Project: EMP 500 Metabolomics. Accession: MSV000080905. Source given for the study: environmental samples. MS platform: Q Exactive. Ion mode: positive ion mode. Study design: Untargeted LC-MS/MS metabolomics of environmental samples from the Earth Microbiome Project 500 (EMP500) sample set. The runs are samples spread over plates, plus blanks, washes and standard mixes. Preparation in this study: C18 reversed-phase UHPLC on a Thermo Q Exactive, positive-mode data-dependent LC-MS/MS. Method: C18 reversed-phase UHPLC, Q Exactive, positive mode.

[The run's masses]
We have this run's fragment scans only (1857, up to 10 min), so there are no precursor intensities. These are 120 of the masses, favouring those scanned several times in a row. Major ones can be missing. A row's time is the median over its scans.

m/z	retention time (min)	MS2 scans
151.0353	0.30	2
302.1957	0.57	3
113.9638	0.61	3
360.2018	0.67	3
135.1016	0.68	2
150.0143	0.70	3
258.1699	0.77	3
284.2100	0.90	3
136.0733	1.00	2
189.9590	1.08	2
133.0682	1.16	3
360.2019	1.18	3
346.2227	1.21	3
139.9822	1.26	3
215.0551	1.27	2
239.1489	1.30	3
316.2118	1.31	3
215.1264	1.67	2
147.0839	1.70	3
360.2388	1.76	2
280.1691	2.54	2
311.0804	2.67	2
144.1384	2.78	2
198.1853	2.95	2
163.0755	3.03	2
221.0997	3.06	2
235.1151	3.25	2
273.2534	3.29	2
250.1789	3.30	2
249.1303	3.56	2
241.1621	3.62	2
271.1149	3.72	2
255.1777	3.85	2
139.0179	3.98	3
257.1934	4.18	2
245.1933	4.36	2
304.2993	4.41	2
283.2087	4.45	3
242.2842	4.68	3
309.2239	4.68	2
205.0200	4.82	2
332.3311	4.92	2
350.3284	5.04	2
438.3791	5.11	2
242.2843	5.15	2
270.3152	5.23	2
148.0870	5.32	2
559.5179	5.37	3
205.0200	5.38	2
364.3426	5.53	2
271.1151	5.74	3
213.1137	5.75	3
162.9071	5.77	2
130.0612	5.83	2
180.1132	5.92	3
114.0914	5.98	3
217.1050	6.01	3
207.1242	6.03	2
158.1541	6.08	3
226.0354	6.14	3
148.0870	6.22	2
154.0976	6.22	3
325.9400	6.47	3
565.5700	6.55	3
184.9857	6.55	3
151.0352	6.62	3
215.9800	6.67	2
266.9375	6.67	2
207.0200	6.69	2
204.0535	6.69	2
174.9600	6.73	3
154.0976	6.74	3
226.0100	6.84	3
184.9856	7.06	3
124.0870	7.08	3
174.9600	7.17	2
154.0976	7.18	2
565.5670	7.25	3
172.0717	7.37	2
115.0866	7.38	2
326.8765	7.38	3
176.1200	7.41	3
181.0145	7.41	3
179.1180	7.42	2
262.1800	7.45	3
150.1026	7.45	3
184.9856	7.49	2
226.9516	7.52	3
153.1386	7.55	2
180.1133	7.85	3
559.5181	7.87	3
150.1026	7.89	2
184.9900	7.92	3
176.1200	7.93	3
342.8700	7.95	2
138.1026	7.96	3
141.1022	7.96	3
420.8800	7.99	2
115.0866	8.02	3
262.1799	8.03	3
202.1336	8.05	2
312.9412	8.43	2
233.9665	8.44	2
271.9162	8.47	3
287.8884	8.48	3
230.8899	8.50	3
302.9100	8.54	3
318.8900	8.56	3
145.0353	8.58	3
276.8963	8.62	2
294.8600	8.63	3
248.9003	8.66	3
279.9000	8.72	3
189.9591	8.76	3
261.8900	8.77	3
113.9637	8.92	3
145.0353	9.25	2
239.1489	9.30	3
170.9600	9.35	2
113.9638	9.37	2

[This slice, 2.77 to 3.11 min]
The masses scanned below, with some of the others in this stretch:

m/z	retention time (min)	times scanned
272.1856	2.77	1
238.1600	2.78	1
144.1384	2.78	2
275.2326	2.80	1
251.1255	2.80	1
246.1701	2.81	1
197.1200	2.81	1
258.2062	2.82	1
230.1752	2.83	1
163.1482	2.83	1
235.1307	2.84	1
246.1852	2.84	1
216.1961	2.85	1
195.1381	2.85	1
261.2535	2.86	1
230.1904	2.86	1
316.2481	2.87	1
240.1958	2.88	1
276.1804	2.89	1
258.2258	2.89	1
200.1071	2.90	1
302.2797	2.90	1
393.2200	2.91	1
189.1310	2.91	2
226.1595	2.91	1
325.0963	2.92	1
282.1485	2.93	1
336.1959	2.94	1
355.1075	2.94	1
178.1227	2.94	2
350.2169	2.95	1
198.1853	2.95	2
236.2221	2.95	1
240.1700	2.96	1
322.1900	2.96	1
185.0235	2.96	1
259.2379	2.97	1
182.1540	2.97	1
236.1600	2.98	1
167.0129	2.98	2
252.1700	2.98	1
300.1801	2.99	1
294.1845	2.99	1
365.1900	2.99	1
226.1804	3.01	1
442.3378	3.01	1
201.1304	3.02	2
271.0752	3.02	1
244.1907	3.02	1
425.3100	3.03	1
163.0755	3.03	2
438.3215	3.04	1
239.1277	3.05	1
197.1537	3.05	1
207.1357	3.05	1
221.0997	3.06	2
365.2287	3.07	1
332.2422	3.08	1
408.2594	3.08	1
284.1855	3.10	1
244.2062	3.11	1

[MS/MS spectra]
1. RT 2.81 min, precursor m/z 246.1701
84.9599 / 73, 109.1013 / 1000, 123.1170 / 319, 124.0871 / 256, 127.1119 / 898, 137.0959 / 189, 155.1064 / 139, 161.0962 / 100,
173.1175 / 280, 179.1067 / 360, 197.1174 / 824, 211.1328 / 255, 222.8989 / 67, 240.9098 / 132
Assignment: Ion C12H24NO4+, likely [M+NH4]+ of C12H20O4; structure open. Confidence 0.99.
Peak formulas, by exact mass: 211.1328: C12H19O3+ loss of H2O + NH3; 197.1174: C11H17O3+; 179.1067: C11H15O2+; 173.1175: C9H17O3+ loss of C3H7NO; 161.0962: C11H13O+; 155.1064: C9H15O2+ loss of C3H9NO2; 137.0959: C9H13O+; 127.1119: C8H15O+ loss of C4H9NO3; 123.1170: C9H15+ loss of C3H9NO4; 109.1013: C8H13+ loss of C4H11NO4

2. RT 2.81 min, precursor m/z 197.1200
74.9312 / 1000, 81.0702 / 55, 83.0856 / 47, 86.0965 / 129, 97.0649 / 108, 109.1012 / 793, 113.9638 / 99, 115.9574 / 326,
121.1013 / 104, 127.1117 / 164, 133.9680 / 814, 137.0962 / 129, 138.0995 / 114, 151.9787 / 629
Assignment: No confident formula. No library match.

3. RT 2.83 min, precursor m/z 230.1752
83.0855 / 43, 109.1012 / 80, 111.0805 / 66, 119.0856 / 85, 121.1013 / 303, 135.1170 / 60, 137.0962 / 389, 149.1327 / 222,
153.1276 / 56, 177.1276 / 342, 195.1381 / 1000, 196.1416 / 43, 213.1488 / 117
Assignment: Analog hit: 2-((1S)-1-Hydroxypentyl)-4-methoxy-2,3-dihydropyran-6-one | CCCCC(O)C1CC(OC)=CC(=O)O1 | [M+NH4]+ | delta -1.9793 | +CH2 -O. Ion C12H24NO3+, neutral C12H20O3. The scaffold is a hypothesis.
Peak formulas, by exact mass: 213.1488: C12H21O3+ loss of NH3; 195.1381: C12H19O2+ loss of H2O + NH3; 177.1276: C12H17O+ loss of 2 H2O + NH3; 153.1276: C10H17O+ loss of C2H7NO2; 149.1327: C11H17+; 137.0962: C9H13O+; 135.1170: C10H15+; 121.1013: C9H13+; 119.0856: C9H11+; 111.0805: C7H11O+ loss of C5H13NO2; 109.1012: C8H13+ loss of C4H11NO3; 83.0855: C6H11+ loss of C6H13NO3

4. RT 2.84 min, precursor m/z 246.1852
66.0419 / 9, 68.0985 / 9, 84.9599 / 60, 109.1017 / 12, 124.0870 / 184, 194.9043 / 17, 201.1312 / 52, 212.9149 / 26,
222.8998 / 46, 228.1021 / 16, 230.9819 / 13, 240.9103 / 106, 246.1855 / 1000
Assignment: Tentative composition C16H24NO+. A better scan would help confirm this.

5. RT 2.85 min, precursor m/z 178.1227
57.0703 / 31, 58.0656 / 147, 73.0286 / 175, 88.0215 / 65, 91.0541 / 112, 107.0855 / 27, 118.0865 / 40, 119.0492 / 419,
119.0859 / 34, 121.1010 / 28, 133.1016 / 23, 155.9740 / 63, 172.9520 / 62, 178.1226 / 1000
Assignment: Composition C11H16NO+; not identified further. Confidence 1.00.
Peak formulas, by exact mass: 178.1226: C11H16NO+ (precursor); 133.1016: C10H13+ loss of CH3NO; 121.1010: C9H13+ loss of C2H3NO; 119.0859: C9H11+ loss of C2H5NO; 119.0492: C8H7O+ loss of C3H9N; 107.0855: C8H11+ loss of C3H5NO; 91.0541: C7H7+ loss of C4H9NO; 58.0656: C3H8N+ loss of C8H8O; 57.0703: C4H9+ loss of C7H7NO
Structure candidates for C11H16NO [M]+, most likely first: trimethyl(phenacyl)azanium, C[N+](C)(C)CC(=O)c1ccccc1, p=0.40; (2-formylphenyl)methyl-trimethylazanium, C[N+](C)(C)Cc1ccccc1C=O, p=0.14; (3-formylphenyl)methyl-trimethylazanium, C[N+](C)(C)Cc1cccc(C=O)c1, p=0.10; (4-formylphenyl)methyl-trimethylazanium, C[N+](C)(C)Cc1ccc(C=O)cc1, p=0.03; none of these, p=0.33

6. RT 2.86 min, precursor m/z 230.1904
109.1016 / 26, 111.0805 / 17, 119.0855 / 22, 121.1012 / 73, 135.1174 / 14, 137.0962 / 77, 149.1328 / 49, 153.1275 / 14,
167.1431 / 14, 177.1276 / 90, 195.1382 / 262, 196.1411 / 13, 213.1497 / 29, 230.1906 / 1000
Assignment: Tentative composition C16H24N+. Another ion of the same compound would help confirm this.

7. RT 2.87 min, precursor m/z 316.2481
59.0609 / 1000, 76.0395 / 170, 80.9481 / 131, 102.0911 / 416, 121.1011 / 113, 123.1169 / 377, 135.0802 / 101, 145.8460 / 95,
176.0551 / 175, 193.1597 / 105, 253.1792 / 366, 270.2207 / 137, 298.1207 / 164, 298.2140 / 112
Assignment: Tentative composition C17H34NO4+. Confidence 0.58.
Peak formulas, by exact mass: 253.1792: C15H25O3+; 135.0802: C9H11O+; 123.1169: C9H15+ loss of C8H19NO4; 121.1011: C9H13+

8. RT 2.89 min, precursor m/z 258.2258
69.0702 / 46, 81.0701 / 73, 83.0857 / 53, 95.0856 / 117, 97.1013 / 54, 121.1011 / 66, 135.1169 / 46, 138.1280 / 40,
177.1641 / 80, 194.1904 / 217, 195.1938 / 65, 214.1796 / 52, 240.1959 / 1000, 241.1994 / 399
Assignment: Tentative composition C14H29N2O2+. What was isolated is the M+1 isotope of that ion. Confidence 0.84.

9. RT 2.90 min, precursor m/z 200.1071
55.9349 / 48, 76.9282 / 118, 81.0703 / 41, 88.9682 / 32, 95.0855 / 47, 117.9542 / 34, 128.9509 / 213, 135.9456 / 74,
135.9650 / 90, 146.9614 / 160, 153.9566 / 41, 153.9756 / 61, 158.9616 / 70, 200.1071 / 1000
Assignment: Tentative composition C13H14NO+. This spectrum alone may not be enough to confirm it.

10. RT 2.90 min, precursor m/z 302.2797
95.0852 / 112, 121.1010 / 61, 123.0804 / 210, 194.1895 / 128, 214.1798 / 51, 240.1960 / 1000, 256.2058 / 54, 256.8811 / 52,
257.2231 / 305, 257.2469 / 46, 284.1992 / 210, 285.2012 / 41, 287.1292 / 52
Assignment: Mass differences fit C2H7N to 257.2231. By mass alone: 95.0852 C7H11+. No confident formula. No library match.

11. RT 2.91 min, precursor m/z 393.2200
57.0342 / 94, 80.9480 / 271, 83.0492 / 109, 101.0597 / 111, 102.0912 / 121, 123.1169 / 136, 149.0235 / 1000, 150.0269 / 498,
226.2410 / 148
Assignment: By mass alone: 123.1169 C9H15+, 57.0342 C3H5O+. No confident formula. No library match.

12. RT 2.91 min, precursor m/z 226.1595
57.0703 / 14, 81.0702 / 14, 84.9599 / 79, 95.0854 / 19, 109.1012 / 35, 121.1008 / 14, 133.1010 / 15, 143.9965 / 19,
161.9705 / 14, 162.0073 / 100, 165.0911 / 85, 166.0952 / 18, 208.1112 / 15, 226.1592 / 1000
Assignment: By mass alone: 133.1010 C10H13+, 121.1008 C9H13+, 95.0854 C7H11+, 81.0702 C6H9+. No confident formula. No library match.

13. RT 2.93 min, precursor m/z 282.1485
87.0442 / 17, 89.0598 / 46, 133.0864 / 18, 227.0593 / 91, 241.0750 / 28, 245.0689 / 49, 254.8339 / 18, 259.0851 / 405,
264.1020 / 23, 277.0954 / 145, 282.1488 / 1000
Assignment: Tentative composition C18H20NO2+. A better scan would help confirm this.

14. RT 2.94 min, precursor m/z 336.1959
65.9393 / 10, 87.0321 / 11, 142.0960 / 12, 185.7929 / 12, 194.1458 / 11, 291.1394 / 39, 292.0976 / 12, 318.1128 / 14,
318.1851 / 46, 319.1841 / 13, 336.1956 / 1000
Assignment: Tentatively CCCCCC(O)c1cccc(OCc2ccc3ccccc3n2)c1 (C22H25NO2, [M+H]+). Confidence 0.61.
Peak formulas, by exact mass: 336.1956: C22H26NO2+ (precursor); 318.1851: C22H24NO+ loss of H2O; 291.1394: C20H19O2+ loss of C2H7N
Structure candidates, most likely first: CCCCCC(O)c1cccc(OCc2ccc3ccccc3n2)c1 as [M+H]+, p=0.61; COc1ccc(C(C)=O)cc1CC(C(=O)c1ccc(C)c(C)c1)N(C)C as [M+H-H2O]+, p=0.09; none of these, p=0.30

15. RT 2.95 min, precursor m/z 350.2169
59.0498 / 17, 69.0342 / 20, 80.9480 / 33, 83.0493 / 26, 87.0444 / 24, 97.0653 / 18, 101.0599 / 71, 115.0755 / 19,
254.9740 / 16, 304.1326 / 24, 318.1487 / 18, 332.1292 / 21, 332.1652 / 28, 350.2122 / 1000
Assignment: By mass alone: 97.0653 C6H9O+, 87.0444 C4H7O2+, 69.0342 C4H5O+, 59.0498 C3H7O+. No confident formula. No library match.

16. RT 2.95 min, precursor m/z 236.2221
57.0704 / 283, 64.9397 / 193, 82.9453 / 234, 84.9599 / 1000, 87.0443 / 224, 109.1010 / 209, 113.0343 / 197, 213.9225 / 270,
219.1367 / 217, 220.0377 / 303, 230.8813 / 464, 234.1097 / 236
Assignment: No confident formula. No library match.

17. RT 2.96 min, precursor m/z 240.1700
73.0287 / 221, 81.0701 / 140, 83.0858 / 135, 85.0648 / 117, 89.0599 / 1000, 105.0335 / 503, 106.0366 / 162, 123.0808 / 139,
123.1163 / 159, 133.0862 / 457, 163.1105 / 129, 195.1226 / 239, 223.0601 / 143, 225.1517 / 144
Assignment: By mass alone: 123.1163 C9H15+, 123.0808 C8H11O+, 89.0599 C4H9O2+, 83.0858 C6H11+, 81.0701 C6H9+, 73.0287 C3H5O2+. No confident formula. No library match.

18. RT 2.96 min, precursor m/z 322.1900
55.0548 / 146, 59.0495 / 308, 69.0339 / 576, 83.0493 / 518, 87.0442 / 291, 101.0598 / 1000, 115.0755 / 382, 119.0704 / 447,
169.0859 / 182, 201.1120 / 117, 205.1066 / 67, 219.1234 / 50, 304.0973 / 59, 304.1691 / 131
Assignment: By mass alone: 119.0704 C5H11O3+, 87.0442 C4H7O2+, 83.0493 C5H7O+, 69.0339 C4H5O+, 59.0495 C3H7O+, 55.0548 C4H7+. No confident formula. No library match.

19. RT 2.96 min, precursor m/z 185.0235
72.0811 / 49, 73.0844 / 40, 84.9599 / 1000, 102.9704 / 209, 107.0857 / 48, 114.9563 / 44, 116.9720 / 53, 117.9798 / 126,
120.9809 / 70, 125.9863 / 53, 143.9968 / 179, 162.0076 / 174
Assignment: Probably not a sample metabolite as such: calcium adduct ion, CaC5H9N2O3+. Confidence 0.93.

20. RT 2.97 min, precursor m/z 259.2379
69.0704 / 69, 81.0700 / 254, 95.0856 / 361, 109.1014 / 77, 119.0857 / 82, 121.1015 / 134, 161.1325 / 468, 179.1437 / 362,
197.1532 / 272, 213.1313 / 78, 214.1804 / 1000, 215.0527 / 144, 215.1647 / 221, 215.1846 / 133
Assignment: Ion C14H31N2O2+, likely [M+H]+ of C14H30N2O2; structure open. A better scan would help confirm this. Confidence 0.75.
Peak formulas, by exact mass: 214.1804: C12H24NO2+ loss of C2H7N; 121.1015: C9H13+; 119.0857: C9H11+; 109.1014: C8H13+; 95.0856: C7H11+; 81.0700: C6H9+; 69.0704: C5H9+ loss of C9H22N2O2

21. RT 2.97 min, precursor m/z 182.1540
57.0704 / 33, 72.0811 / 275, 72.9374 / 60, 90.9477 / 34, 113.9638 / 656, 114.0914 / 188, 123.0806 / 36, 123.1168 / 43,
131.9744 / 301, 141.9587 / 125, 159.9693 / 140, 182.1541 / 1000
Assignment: Tentative composition C11H20NO+. Another ion of the same compound would help confirm this.

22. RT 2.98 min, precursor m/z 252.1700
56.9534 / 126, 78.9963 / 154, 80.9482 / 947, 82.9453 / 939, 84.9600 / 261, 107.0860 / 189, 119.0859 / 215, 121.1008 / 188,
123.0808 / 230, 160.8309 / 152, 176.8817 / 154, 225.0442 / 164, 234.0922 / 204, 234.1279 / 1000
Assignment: By mass alone: 123.0808 C8H11O+, 121.1008 C9H13+, 119.0859 C9H11+, 107.0860 C8H11+. No confident formula. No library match.

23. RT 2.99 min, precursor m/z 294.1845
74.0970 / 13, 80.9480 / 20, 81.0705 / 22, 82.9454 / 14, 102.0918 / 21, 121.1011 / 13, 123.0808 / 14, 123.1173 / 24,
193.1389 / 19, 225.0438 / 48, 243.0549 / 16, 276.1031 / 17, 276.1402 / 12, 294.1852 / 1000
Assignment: Tentative composition C20H24NO+. A better scan would help confirm this.

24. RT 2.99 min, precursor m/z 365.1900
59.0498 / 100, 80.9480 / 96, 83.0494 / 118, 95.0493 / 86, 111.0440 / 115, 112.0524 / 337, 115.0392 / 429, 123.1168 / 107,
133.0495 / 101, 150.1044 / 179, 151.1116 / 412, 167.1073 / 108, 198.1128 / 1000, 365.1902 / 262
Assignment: By mass alone: 123.1168 C9H15+, 115.0392 C5H7O3+, 95.0493 C6H7O+, 83.0494 C5H7O+, 59.0498 C3H7O+. Tentative formulas, best first: C19H29N2O3S+ 0.11. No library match.

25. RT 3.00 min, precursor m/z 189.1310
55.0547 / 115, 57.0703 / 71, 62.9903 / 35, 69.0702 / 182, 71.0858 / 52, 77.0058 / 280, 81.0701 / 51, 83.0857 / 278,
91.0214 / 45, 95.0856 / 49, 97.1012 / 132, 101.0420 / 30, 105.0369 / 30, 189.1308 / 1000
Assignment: Ion C10H21OS+, likely [M+H]+ of C10H20OS; structure open. Confidence 0.91.
Peak formulas, by exact mass: 189.1308: C10H21OS+ (precursor); 105.0369: C4H9OS+ loss of C6H12; 101.0420: C5H9S+ loss of C5H12O; 97.1012: C7H13+ loss of C3H8OS; 95.0856: C7H11+; 91.0214: C3H7OS+ loss of C7H14; 83.0857: C6H11+ loss of C4H10OS; 81.0701: C6H9+; 77.0058: C2H5OS+ loss of C8H16; 71.0858: C5H11+ loss of C5H10OS; 69.0702: C5H9+ loss of C5H12OS; 62.9903: CH3OS+ loss of C9H18; 57.0703: C4H9+ loss of C6H12OS; 55.0547: C4H7+ loss of C6H14OS

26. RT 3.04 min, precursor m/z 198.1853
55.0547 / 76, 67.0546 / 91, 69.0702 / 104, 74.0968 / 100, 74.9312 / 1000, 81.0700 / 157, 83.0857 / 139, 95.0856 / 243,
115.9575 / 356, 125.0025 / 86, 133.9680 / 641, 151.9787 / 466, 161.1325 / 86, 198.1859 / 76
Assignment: Composition C12H24NO+; not identified further. Some main peaks are unassigned, so the spectrum may be mixed.

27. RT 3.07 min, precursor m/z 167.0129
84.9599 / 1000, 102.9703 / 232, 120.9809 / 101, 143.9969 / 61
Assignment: Reads as inorganic or metal-containing ion. Confidence 0.80.

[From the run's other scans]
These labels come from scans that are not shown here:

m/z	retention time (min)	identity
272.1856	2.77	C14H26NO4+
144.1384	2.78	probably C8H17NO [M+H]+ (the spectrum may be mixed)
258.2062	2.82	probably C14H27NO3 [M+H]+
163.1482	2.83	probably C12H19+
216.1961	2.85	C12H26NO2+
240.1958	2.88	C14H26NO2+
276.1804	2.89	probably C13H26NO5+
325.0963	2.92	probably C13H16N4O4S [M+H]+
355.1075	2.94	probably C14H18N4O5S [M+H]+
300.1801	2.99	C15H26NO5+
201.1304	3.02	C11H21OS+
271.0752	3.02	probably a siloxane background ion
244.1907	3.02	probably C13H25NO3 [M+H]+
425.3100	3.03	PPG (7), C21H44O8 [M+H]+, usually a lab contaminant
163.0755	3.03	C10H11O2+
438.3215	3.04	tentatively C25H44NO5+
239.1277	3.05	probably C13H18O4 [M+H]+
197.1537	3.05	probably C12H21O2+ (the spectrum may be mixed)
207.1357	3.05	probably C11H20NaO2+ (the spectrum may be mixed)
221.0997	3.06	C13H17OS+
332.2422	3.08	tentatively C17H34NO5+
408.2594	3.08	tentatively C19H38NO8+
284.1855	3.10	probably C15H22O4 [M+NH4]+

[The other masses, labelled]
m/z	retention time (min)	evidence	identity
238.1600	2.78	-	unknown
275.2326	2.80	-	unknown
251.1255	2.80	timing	probably [M+Na]+ of the molecule that gives 246.1701 (C12H20O4)
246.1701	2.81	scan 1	probably C12H20O4 [M+NH4]+
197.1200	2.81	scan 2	unknown
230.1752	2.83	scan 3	probably C12H20O3 [M+NH4]+
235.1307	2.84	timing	probably [M+Na]+ of the molecule that gives 230.1752 (C12H20O3)
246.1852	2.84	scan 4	tentatively C16H24NO+
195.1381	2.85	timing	probably [M+H-H2O]+ of the molecule that gives 230.1752 (C12H20O3)
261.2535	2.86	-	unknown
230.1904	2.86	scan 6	tentatively C16H24N+
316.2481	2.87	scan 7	tentatively C17H34NO4+
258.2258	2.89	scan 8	perhaps an isotope peak of C14H29N2O2+
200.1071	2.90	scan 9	tentatively C13H14NO+
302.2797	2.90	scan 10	unknown
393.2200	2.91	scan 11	unknown
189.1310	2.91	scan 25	probably C10H20OS [M+H]+
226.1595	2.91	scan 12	unknown
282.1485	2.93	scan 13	tentatively C18H20NO2+
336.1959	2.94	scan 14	tentatively CCCCCC(O)c1cccc(OCc2ccc3ccccc3n2)c1, C22H25NO2 [M+H]+
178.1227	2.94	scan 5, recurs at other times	C11H16NO+ (perhaps background, or a peak's tail)
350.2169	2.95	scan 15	unknown
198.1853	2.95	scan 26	probably C12H24NO+ (the spectrum may be mixed)
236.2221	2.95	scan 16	unknown
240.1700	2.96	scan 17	unknown
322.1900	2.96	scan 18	unknown
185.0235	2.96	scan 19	probably a calcium adduct ion
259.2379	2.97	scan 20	probably C14H30N2O2 [M+H]+
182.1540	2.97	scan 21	tentatively C11H20NO+
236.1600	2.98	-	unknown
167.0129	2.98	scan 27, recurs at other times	probably an inorganic or metal-containing ion (perhaps background, or a peak's tail)
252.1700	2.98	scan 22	unknown
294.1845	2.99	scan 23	tentatively C20H24NO+
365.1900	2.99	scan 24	unknown
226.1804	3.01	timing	probably [M+H-H2O]+ of the molecule that gives 244.1907 (C13H25NO3)
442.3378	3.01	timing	probably [M+NH4]+ of the molecule that gives 425.3100 (PPG (7)), usually a lab contaminant
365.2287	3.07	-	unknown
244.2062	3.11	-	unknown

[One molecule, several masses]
- At 2.81 min, 2 masses probably come from one molecule, C12H20O4: 246.1701 [M+NH4]+ and 251.1255 [M+Na]+.
- At 2.83 min, 3 masses probably come from one molecule, C12H20O3: 230.1752 [M+NH4]+, 235.1307 [M+Na]+ and 195.1381 [M+H-H2O]+.
- At 3.02 min, 2 masses probably come from one molecule, C13H25NO3: 244.1907 [M+H]+ and 226.1804 [M+H-H2O]+.
- At 3.03 min, 2 masses probably come from one molecule, PPG (7) (C21H44O8), usually a lab contaminant: 425.3100 [M+H]+ and 442.3378 [M+NH4]+.